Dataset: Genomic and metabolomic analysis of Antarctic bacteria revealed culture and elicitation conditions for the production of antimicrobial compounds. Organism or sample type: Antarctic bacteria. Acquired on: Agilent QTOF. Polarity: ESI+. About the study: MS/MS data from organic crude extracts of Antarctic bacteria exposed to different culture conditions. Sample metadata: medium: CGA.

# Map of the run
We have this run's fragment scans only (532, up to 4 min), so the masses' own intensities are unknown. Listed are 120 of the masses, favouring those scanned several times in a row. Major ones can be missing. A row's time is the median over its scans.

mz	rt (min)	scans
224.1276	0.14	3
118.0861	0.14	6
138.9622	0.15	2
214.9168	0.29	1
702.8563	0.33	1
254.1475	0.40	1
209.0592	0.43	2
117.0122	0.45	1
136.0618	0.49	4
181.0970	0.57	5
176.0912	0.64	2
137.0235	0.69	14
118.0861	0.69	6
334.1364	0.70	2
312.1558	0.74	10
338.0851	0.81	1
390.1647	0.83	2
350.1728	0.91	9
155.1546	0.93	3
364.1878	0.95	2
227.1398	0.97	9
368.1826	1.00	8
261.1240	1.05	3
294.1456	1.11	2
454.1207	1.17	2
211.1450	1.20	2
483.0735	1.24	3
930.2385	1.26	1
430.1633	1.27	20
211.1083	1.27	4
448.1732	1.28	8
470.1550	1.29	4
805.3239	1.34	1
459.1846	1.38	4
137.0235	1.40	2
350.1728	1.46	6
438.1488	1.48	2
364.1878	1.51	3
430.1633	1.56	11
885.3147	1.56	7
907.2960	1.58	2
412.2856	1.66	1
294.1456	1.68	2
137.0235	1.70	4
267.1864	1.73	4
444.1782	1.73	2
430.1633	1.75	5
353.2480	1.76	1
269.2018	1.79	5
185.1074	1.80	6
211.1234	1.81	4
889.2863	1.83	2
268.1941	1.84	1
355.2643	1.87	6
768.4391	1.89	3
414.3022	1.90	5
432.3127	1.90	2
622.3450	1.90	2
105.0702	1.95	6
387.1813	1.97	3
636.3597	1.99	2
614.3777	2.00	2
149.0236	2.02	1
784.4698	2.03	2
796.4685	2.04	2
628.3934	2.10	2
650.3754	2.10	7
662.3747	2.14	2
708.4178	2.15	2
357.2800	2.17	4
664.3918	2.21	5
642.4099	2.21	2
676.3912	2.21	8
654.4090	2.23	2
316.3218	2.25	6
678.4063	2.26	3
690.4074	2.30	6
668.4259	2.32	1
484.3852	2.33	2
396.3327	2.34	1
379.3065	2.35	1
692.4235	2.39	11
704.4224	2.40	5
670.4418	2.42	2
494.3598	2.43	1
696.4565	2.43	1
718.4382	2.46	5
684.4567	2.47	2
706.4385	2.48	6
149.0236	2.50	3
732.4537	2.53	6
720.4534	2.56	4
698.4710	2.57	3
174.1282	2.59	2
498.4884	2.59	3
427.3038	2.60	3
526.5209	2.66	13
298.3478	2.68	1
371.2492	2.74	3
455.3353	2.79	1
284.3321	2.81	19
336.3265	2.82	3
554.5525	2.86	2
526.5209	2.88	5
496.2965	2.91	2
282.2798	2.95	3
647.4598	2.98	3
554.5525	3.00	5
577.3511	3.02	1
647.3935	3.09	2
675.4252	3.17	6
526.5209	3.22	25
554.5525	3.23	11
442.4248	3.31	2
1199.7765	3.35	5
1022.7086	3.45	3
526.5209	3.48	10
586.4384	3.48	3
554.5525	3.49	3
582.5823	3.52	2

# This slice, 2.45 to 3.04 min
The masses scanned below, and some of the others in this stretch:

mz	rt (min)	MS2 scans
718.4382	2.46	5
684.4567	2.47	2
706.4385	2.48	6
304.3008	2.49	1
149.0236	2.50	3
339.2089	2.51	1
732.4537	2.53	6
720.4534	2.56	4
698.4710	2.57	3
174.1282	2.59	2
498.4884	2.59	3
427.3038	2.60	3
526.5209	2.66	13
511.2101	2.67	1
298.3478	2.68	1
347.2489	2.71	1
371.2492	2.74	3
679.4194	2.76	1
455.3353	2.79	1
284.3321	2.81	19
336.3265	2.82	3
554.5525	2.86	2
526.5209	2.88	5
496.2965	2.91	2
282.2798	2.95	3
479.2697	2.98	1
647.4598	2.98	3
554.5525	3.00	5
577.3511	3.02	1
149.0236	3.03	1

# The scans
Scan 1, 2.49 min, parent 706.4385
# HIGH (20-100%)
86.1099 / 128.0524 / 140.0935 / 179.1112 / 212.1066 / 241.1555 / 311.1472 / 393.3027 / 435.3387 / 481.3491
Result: Likely formula C34H61N5O9 ([M+Na]+, ion C34H61N5NaO9+). This ion alone may not settle the call.
Assigned peaks: 140.0935: C5H10N5+; 212.1066: C14H14NO+

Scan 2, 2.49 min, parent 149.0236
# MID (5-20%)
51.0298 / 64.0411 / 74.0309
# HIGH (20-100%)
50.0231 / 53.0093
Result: Ion formula probably C8H5O3+. Some main peaks are unassigned, so the spectrum may be mixed.

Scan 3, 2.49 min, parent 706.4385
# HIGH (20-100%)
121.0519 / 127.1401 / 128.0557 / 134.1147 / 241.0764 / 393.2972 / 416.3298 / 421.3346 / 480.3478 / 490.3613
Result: Likely formula C34H61N5O9 ([M+Na]+, ion C34H61N5NaO9+). This ion alone may not settle the call.

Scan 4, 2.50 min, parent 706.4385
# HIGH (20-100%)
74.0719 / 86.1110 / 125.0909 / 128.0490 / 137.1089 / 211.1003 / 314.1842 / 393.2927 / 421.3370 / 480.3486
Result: Likely formula C34H61N5O9 ([M+Na]+, ion C34H61N5NaO9+). This ion alone may not settle the call.
Assigned peaks: 128.0490: C9H6N+

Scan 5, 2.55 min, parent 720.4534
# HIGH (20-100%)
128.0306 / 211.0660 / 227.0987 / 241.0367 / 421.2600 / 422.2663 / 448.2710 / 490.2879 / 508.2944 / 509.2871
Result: Ion formula probably C35H63N5NaO9+. This ion alone may not settle the call.
Assigned peaks: 128.0306: C3H7NNaO3+; 211.0660: C4H11N4O6+; 509.2871: C26H41N2O8+

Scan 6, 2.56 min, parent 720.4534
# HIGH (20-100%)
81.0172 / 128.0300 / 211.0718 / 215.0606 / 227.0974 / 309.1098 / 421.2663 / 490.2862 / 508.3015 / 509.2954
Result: Ion formula probably C35H63N5NaO9+. This ion alone may not settle the call.

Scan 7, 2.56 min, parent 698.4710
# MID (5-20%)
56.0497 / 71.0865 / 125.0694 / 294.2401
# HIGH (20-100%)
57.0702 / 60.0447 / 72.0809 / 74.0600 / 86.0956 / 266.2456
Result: Likely formula C35H63N5O9 ([M+H]+, ion C35H64N5O9+).
Chance of each structure for C35H63N5O9 [M+H]+: 0.13 CCCCCCCCCCCCCC(=O)NC1C(=O)NC(CO)C(=O)NC(CO)C(=O)NC(C(C)C)C(=O)NC(C(C)CC)C(=O)OC1C (in silico); 0.87 none of these
Assigned peaks: 56.0497: C3H6N+; 57.0702: C4H9+; 60.0447: C2H6NO+; 71.0865: C5H11+; 72.0809: C4H10N+; 74.0600: C3H8NO+; 86.0956: C5H12N+; 266.2456: C17H32NO+

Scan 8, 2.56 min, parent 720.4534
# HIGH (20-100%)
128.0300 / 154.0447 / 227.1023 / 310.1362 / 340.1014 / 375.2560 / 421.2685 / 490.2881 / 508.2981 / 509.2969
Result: Comes out with scan 7, and together they fit one molecule, C35H63N5O9, as [M+H]+ there and [M+Na]+ here. The ion is then C35H63N5NaO9+.

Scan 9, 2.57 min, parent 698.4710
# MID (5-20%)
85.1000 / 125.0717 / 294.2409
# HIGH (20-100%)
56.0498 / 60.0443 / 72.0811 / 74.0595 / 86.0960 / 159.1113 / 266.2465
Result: Likely formula C35H63N5O9 ([M+H]+, ion C35H64N5O9+).
Chance of each structure for C35H63N5O9 [M+H]+: 0.13 CCCCCCCCCCCCCC(=O)NC1C(=O)NC(CO)C(=O)NC(CO)C(=O)NC(C(C)C)C(=O)NC(C(C)CC)C(=O)OC1C (in silico); 0.87 none of these
Assigned peaks: 56.0498: C3H6N+; 60.0443: C2H6NO+; 72.0811: C4H10N+; 74.0595: C3H8NO+; 85.1000: C6H13+; 86.0960: C5H12N+; 125.0717: C6H9N2O+; 159.1113: C7H15N2O2+; 266.2465: C17H32NO+; 294.2409: C18H32NO2+

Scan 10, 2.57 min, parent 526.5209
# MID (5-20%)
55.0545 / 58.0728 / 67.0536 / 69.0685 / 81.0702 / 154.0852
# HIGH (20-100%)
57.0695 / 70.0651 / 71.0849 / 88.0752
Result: Composition C33H68NO3+; not identified further.
Assigned peaks: 55.0545: C4H7+; 57.0695: C4H9+; 67.0536: C5H7+; 69.0685: C5H9+; 71.0849: C5H11+; 81.0702: C6H9+

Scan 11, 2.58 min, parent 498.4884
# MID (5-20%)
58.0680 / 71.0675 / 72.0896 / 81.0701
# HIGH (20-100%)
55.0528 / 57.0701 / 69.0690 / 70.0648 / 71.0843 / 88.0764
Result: Composition C31H64NO3+; not identified further.
Assigned peaks: 55.0528: C4H7+; 57.0701: C4H9+; 69.0690: C5H9+; 71.0843: C5H11+; 81.0701: C6H9+

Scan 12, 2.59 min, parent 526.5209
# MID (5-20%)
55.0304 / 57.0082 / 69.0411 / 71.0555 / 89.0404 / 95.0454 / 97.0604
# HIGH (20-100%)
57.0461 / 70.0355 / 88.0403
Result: Composition C33H68NO3+; not identified further. A better scan would help confirm this. Some main peaks are unassigned, so the spectrum may be mixed.

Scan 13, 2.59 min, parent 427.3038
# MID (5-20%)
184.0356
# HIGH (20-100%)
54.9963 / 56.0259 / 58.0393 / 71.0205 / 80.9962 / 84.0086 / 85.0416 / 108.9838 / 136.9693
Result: By mass alone: 84.0086 C3H2NO2+.

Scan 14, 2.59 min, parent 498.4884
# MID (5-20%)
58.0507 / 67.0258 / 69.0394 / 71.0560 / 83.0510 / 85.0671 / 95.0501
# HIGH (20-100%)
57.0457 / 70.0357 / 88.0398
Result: Composition C31H64NO3+; not identified further. A better scan would help confirm this. Some main peaks are unassigned, so the spectrum may be mixed.

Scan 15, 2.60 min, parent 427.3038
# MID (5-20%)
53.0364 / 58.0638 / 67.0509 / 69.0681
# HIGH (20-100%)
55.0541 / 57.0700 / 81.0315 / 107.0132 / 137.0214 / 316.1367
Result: By mass alone: 69.0681 C5H9+, 58.0638 C3H8N+, 57.0700 C4H9+, 55.0541 C4H7+.

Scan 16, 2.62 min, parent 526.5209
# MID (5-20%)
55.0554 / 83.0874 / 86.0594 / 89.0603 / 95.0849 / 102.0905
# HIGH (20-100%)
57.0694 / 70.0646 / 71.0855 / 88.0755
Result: Composition C33H68NO3+; not identified further.
Assigned peaks: 55.0554: C4H7+; 57.0694: C4H9+; 71.0855: C5H11+; 95.0849: C7H11+

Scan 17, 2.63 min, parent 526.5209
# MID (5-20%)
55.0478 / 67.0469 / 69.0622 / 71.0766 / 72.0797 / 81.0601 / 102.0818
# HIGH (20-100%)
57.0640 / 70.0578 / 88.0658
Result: Composition C33H68NO3+; not identified further. A better scan would help confirm this. Some main peaks are unassigned, so the spectrum may be mixed.

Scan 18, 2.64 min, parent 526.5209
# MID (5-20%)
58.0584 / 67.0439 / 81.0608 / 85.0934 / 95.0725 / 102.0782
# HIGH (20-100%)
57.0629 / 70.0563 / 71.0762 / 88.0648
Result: Composition C33H68NO3+; not identified further. A better scan would help confirm this. Some main peaks are unassigned, so the spectrum may be mixed.

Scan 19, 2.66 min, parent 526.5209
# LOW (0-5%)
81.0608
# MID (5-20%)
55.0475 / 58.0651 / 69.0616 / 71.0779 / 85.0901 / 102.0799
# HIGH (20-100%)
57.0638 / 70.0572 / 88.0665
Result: Composition C33H68NO3+; not identified further. A better scan would help confirm this. Some main peaks are unassigned, so the spectrum may be mixed.

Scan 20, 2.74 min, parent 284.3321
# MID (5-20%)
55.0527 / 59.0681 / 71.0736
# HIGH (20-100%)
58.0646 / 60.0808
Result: [M]+ of C19H42N; a weak lead is cetrimonium, CCCCCCCCCCCCCCCC[N+](C)(C)C or something close to it.
Assigned peaks: 55.0527: C4H7+; 58.0646: C3H8N+; 60.0808: C3H10N+

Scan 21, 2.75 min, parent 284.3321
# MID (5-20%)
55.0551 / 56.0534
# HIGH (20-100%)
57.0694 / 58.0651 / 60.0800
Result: Likely cetrimonium, CCCCCCCCCCCCCCCC[N+](C)(C)C or a close isomer (C19H42N, [M]+). Likely class: Organonitrogen compounds.
Assigned peaks: 55.0551: C4H7+; 57.0694: C4H9+; 58.0651: C3H8N+; 60.0800: C3H10N+

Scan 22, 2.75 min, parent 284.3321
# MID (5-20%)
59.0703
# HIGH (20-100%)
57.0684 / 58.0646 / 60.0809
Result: Likely cetrimonium, CCCCCCCCCCCCCCCC[N+](C)(C)C or a close isomer (C19H42N, [M]+). Likely class: Organonitrogen compounds.
Assigned peaks: 57.0684: C4H9+; 58.0646: C3H8N+; 60.0809: C3H10N+

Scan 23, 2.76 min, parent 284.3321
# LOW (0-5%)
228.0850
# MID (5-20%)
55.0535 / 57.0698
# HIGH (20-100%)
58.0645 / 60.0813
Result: Likely cetrimonium, CCCCCCCCCCCCCCCC[N+](C)(C)C or a close isomer (C19H42N, [M]+). Likely class: Organonitrogen compounds.
Assigned peaks: 55.0535: C4H7+; 57.0698: C4H9+; 58.0645: C3H8N+; 60.0813: C3H10N+

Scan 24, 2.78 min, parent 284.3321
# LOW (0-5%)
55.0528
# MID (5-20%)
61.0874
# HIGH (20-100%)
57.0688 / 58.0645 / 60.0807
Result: Likely cetrimonium, CCCCCCCCCCCCCCCC[N+](C)(C)C or a close isomer (C19H42N, [M]+). Likely class: Organonitrogen compounds.
Assigned peaks: 55.0528: C4H7+; 57.0688: C4H9+; 58.0645: C3H8N+; 60.0807: C3H10N+

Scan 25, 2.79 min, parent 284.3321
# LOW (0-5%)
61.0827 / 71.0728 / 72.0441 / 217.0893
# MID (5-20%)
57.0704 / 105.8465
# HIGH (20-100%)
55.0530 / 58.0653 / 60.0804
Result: Likely cetrimonium, CCCCCCCCCCCCCCCC[N+](C)(C)C or a close isomer (C19H42N, [M]+). Likely class: Organonitrogen compounds.
Assigned peaks: 55.0530: C4H7+; 57.0704: C4H9+; 58.0653: C3H8N+; 60.0804: C3H10N+

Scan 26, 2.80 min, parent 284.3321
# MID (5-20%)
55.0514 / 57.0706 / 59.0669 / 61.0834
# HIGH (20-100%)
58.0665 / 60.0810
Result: Likely cetrimonium, CCCCCCCCCCCCCCCC[N+](C)(C)C or a close isomer (C19H42N, [M]+). Likely class: Organonitrogen compounds.
Assigned peaks: 57.0706: C4H9+; 58.0665: C3H8N+; 60.0810: C3H10N+

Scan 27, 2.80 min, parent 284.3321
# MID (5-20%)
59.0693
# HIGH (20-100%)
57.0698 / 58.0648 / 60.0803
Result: Likely cetrimonium, CCCCCCCCCCCCCCCC[N+](C)(C)C or a close isomer (C19H42N, [M]+). Likely class: Organonitrogen compounds.
Assigned peaks: 57.0698: C4H9+; 58.0648: C3H8N+; 60.0803: C3H10N+

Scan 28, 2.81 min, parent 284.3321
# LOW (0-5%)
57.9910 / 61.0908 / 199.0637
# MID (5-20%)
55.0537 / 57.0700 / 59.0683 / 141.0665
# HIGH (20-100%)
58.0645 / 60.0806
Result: Likely cetrimonium, CCCCCCCCCCCCCCCC[N+](C)(C)C or a close isomer (C19H42N, [M]+). Likely class: Organonitrogen compounds.
Assigned peaks: 55.0537: C4H7+; 57.0700: C4H9+; 58.0645: C3H8N+; 60.0806: C3H10N+

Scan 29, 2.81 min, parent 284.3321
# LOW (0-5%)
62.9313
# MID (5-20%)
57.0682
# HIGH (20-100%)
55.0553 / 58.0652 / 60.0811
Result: Likely cetrimonium, CCCCCCCCCCCCCCCC[N+](C)(C)C or a close isomer (C19H42N, [M]+). Likely class: Organonitrogen compounds.
Assigned peaks: 55.0553: C4H7+; 57.0682: C4H9+; 58.0652: C3H8N+; 60.0811: C3H10N+

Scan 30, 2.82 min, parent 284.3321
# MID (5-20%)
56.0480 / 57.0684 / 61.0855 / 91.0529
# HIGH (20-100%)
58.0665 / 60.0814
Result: Likely cetrimonium, CCCCCCCCCCCCCCCC[N+](C)(C)C or a close isomer (C19H42N, [M]+). Likely class: Organonitrogen compounds.
Assigned peaks: 57.0684: C4H9+; 58.0665: C3H8N+; 60.0814: C3H10N+

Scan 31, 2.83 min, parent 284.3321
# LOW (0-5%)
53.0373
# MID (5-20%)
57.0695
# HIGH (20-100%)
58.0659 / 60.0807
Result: Likely cetrimonium, CCCCCCCCCCCCCCCC[N+](C)(C)C or a close isomer (C19H42N, [M]+). Likely class: Organonitrogen compounds.
Assigned peaks: 57.0695: C4H9+; 58.0659: C3H8N+; 60.0807: C3H10N+

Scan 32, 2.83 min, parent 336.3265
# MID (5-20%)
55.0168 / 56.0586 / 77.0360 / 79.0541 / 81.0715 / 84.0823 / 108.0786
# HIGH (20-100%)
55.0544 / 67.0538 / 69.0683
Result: Tentatively the lipid FA 22:2 amide (C22H41NO, [M+H]+).
Assigned peaks: 55.0168: C3H3O+; 55.0544: C4H7+; 67.0538: C5H7+; 69.0683: C5H9+; 79.0541: C6H7+

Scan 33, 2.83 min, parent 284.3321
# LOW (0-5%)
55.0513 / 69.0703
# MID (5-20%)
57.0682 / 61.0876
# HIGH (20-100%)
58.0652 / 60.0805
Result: Likely cetrimonium, CCCCCCCCCCCCCCCC[N+](C)(C)C or a close isomer (C19H42N, [M]+). Likely class: Organonitrogen compounds.
Assigned peaks: 57.0682: C4H9+; 58.0652: C3H8N+; 60.0805: C3H10N+

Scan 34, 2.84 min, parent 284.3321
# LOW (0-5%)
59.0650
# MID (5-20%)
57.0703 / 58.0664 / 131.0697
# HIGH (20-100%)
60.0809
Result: Likely cetrimonium, CCCCCCCCCCCCCCCC[N+](C)(C)C or a close isomer (C19H42N, [M]+). Likely class: Organonitrogen compounds.
Assigned peaks: 57.0703: C4H9+; 58.0664: C3H8N+; 60.0809: C3H10N+

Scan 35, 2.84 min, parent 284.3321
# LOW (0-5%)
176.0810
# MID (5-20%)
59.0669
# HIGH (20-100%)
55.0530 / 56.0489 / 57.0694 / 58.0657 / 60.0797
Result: Likely cetrimonium, CCCCCCCCCCCCCCCC[N+](C)(C)C or a close isomer (C19H42N, [M]+). Likely class: Organonitrogen compounds.
Assigned peaks: 55.0530: C4H7+; 57.0694: C4H9+; 58.0657: C3H8N+; 60.0797: C3H10N+

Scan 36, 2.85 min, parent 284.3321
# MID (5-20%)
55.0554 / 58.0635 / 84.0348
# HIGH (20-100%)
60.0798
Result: [M]+ of C19H42N; a weak lead is cetrimonium, CCCCCCCCCCCCCCCC[N+](C)(C)C or something close to it.
Assigned peaks: 55.0554: C4H7+; 58.0635: C3H8N+; 60.0798: C3H10N+

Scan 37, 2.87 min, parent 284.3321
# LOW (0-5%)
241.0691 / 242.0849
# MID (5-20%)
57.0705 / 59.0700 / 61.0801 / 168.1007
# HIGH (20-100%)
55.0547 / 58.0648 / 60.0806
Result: Likely cetrimonium, CCCCCCCCCCCCCCCC[N+](C)(C)C or a close isomer (C19H42N, [M]+). Likely class: Organonitrogen compounds.
Assigned peaks: 55.0547: C4H7+; 57.0705: C4H9+; 58.0648: C3H8N+; 60.0806: C3H10N+

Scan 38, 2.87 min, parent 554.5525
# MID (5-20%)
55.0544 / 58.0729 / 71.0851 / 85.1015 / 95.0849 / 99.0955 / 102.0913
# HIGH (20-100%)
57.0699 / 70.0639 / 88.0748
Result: Ion formula probably C35H72NO3+.
Assigned peaks: 55.0544: C4H7+; 57.0699: C4H9+; 71.0851: C5H11+; 85.1015: C6H13+; 95.0849: C7H11+

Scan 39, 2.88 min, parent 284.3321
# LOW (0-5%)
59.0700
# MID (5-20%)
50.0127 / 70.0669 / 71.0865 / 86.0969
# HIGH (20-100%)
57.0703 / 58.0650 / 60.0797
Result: Likely cetrimonium, CCCCCCCCCCCCCCCC[N+](C)(C)C or a close isomer (C19H42N, [M]+). Likely class: Organonitrogen compounds.
Assigned peaks: 57.0703: C4H9+; 58.0650: C3H8N+; 60.0797: C3H10N+; 71.0865: C5H11+; 86.0969: C5H12N+

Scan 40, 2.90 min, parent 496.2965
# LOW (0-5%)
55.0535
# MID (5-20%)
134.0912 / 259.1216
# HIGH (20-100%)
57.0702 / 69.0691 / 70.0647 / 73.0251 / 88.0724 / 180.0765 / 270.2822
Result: Ion formula probably C28H44NNaO3P+. This ion alone may not settle the call.
Assigned peaks: 55.0535: C4H7+; 57.0702: C4H9+; 69.0691: C5H9+; 70.0647: C4H8N+

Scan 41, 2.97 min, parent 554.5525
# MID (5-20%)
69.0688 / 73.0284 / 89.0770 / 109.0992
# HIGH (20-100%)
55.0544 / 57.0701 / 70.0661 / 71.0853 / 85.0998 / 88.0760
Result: Ion formula probably C35H72NO3+.
Assigned peaks: 55.0544: C4H7+; 57.0701: C4H9+; 69.0688: C5H9+; 71.0853: C5H11+; 73.0284: C3H5O2+; 85.0998: C6H13+; 109.0992: C8H13+

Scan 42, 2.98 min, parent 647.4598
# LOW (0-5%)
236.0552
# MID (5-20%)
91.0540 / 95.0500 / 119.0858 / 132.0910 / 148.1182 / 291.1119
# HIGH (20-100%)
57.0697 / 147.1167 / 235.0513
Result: Tentatively Irgafos 168, CC(C)(C)c1ccc(OP(Oc2ccc(C(C)(C)C)cc2C(C)(C)C)Oc2ccc(C(C)(C)C)cc2C(C)(C)C)c(C(C)(C)C)c1 (C42H63O3P, [M+H]+). Likely class: Benzene and substituted derivatives.
Chance of each structure for C42H63O3P [M+H]+: 0.53 Irgafos 168, CC(C)(C)c1ccc(OP(Oc2ccc(C(C)(C)C)cc2C(C)(C)C)Oc2ccc(C(C)(C)C)cc2C(C)(C)C)c(C(C)(C)C)c1; 0.47 none of these
Assigned peaks: 57.0697: C4H9+; 91.0540: C7H7+; 119.0858: C9H11+; 147.1167: C11H15+; 291.1119: C16H20O3P+

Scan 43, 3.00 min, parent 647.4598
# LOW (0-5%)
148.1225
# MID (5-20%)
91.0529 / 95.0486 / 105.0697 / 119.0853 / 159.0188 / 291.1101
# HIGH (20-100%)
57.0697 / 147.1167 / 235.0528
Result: Tentatively Irgafos 168, CC(C)(C)c1ccc(OP(Oc2ccc(C(C)(C)C)cc2C(C)(C)C)Oc2ccc(C(C)(C)C)cc2C(C)(C)C)c(C(C)(C)C)c1 (C42H63O3P, [M+H]+). Likely class: Benzene and substituted derivatives.
Chance of each structure for C42H63O3P [M+H]+: 0.54 Irgafos 168, CC(C)(C)c1ccc(OP(Oc2ccc(C(C)(C)C)cc2C(C)(C)C)Oc2ccc(C(C)(C)C)cc2C(C)(C)C)c(C(C)(C)C)c1; 0.46 none of these
Assigned peaks: 57.0697: C4H9+; 91.0529: C7H7+; 105.0697: C8H9+; 119.0853: C9H11+; 147.1167: C11H15+; 159.0188: C6H8O3P+

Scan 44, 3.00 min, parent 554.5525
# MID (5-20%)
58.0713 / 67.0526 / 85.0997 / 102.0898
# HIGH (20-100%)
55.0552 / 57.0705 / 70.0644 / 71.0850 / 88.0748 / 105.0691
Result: Ion formula probably C35H72NO3+.
Assigned peaks: 55.0552: C4H7+; 57.0705: C4H9+; 67.0526: C5H7+; 71.0850: C5H11+; 85.0997: C6H13+; 105.0691: C8H9+

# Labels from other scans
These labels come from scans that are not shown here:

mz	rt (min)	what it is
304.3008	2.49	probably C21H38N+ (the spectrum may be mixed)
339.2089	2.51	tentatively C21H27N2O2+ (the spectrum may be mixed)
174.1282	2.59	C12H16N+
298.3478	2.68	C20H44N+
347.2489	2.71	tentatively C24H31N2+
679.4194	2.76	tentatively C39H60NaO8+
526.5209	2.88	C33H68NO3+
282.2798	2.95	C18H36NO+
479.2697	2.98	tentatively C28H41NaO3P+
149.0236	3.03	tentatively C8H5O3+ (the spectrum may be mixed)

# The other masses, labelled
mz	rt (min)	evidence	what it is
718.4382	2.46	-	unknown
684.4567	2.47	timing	probably [M+H]+ of the molecule that gives 706.4385 (C34H61N5O9)
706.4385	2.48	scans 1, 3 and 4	probably C34H61N5O9 [M+Na]+
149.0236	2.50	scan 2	tentatively C8H5O3+ (the spectrum may be mixed)
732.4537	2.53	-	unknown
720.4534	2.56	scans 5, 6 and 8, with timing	probably [M+Na]+ of the molecule that gives 698.4710 (C35H63N5O9)
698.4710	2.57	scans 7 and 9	probably C35H63N5O9 [M+H]+
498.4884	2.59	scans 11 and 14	C31H64NO3+
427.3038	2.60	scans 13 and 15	unknown
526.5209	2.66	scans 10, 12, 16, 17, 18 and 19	C33H68NO3+
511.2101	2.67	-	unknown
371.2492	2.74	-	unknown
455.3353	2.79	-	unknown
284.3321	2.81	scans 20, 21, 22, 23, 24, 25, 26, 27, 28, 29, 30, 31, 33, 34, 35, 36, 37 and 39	likely cetrimonium or an isomer, C19H42N [M]+, usually a lab contaminant
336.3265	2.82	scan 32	tentatively FA 22:2 amide, C22H41NO [M+H]+, usually a lab contaminant
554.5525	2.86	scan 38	tentatively C35H72NO3+
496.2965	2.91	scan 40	tentatively C28H44NNaO3P+
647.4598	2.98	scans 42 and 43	tentatively Irgafos 168, C42H63O3P [M+H]+, usually a lab contaminant
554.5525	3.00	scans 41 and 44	tentatively C35H72NO3+
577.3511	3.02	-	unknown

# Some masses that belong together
- At 2.48 min, 2 masses probably come from one molecule, C34H61N5O9: 706.4385 [M+Na]+ and 684.4567 [M+H]+.
- At 2.57 min, 2 masses probably come from one molecule, C35H63N5O9: 698.4710 [M+H]+ and 720.4534 [M+Na]+.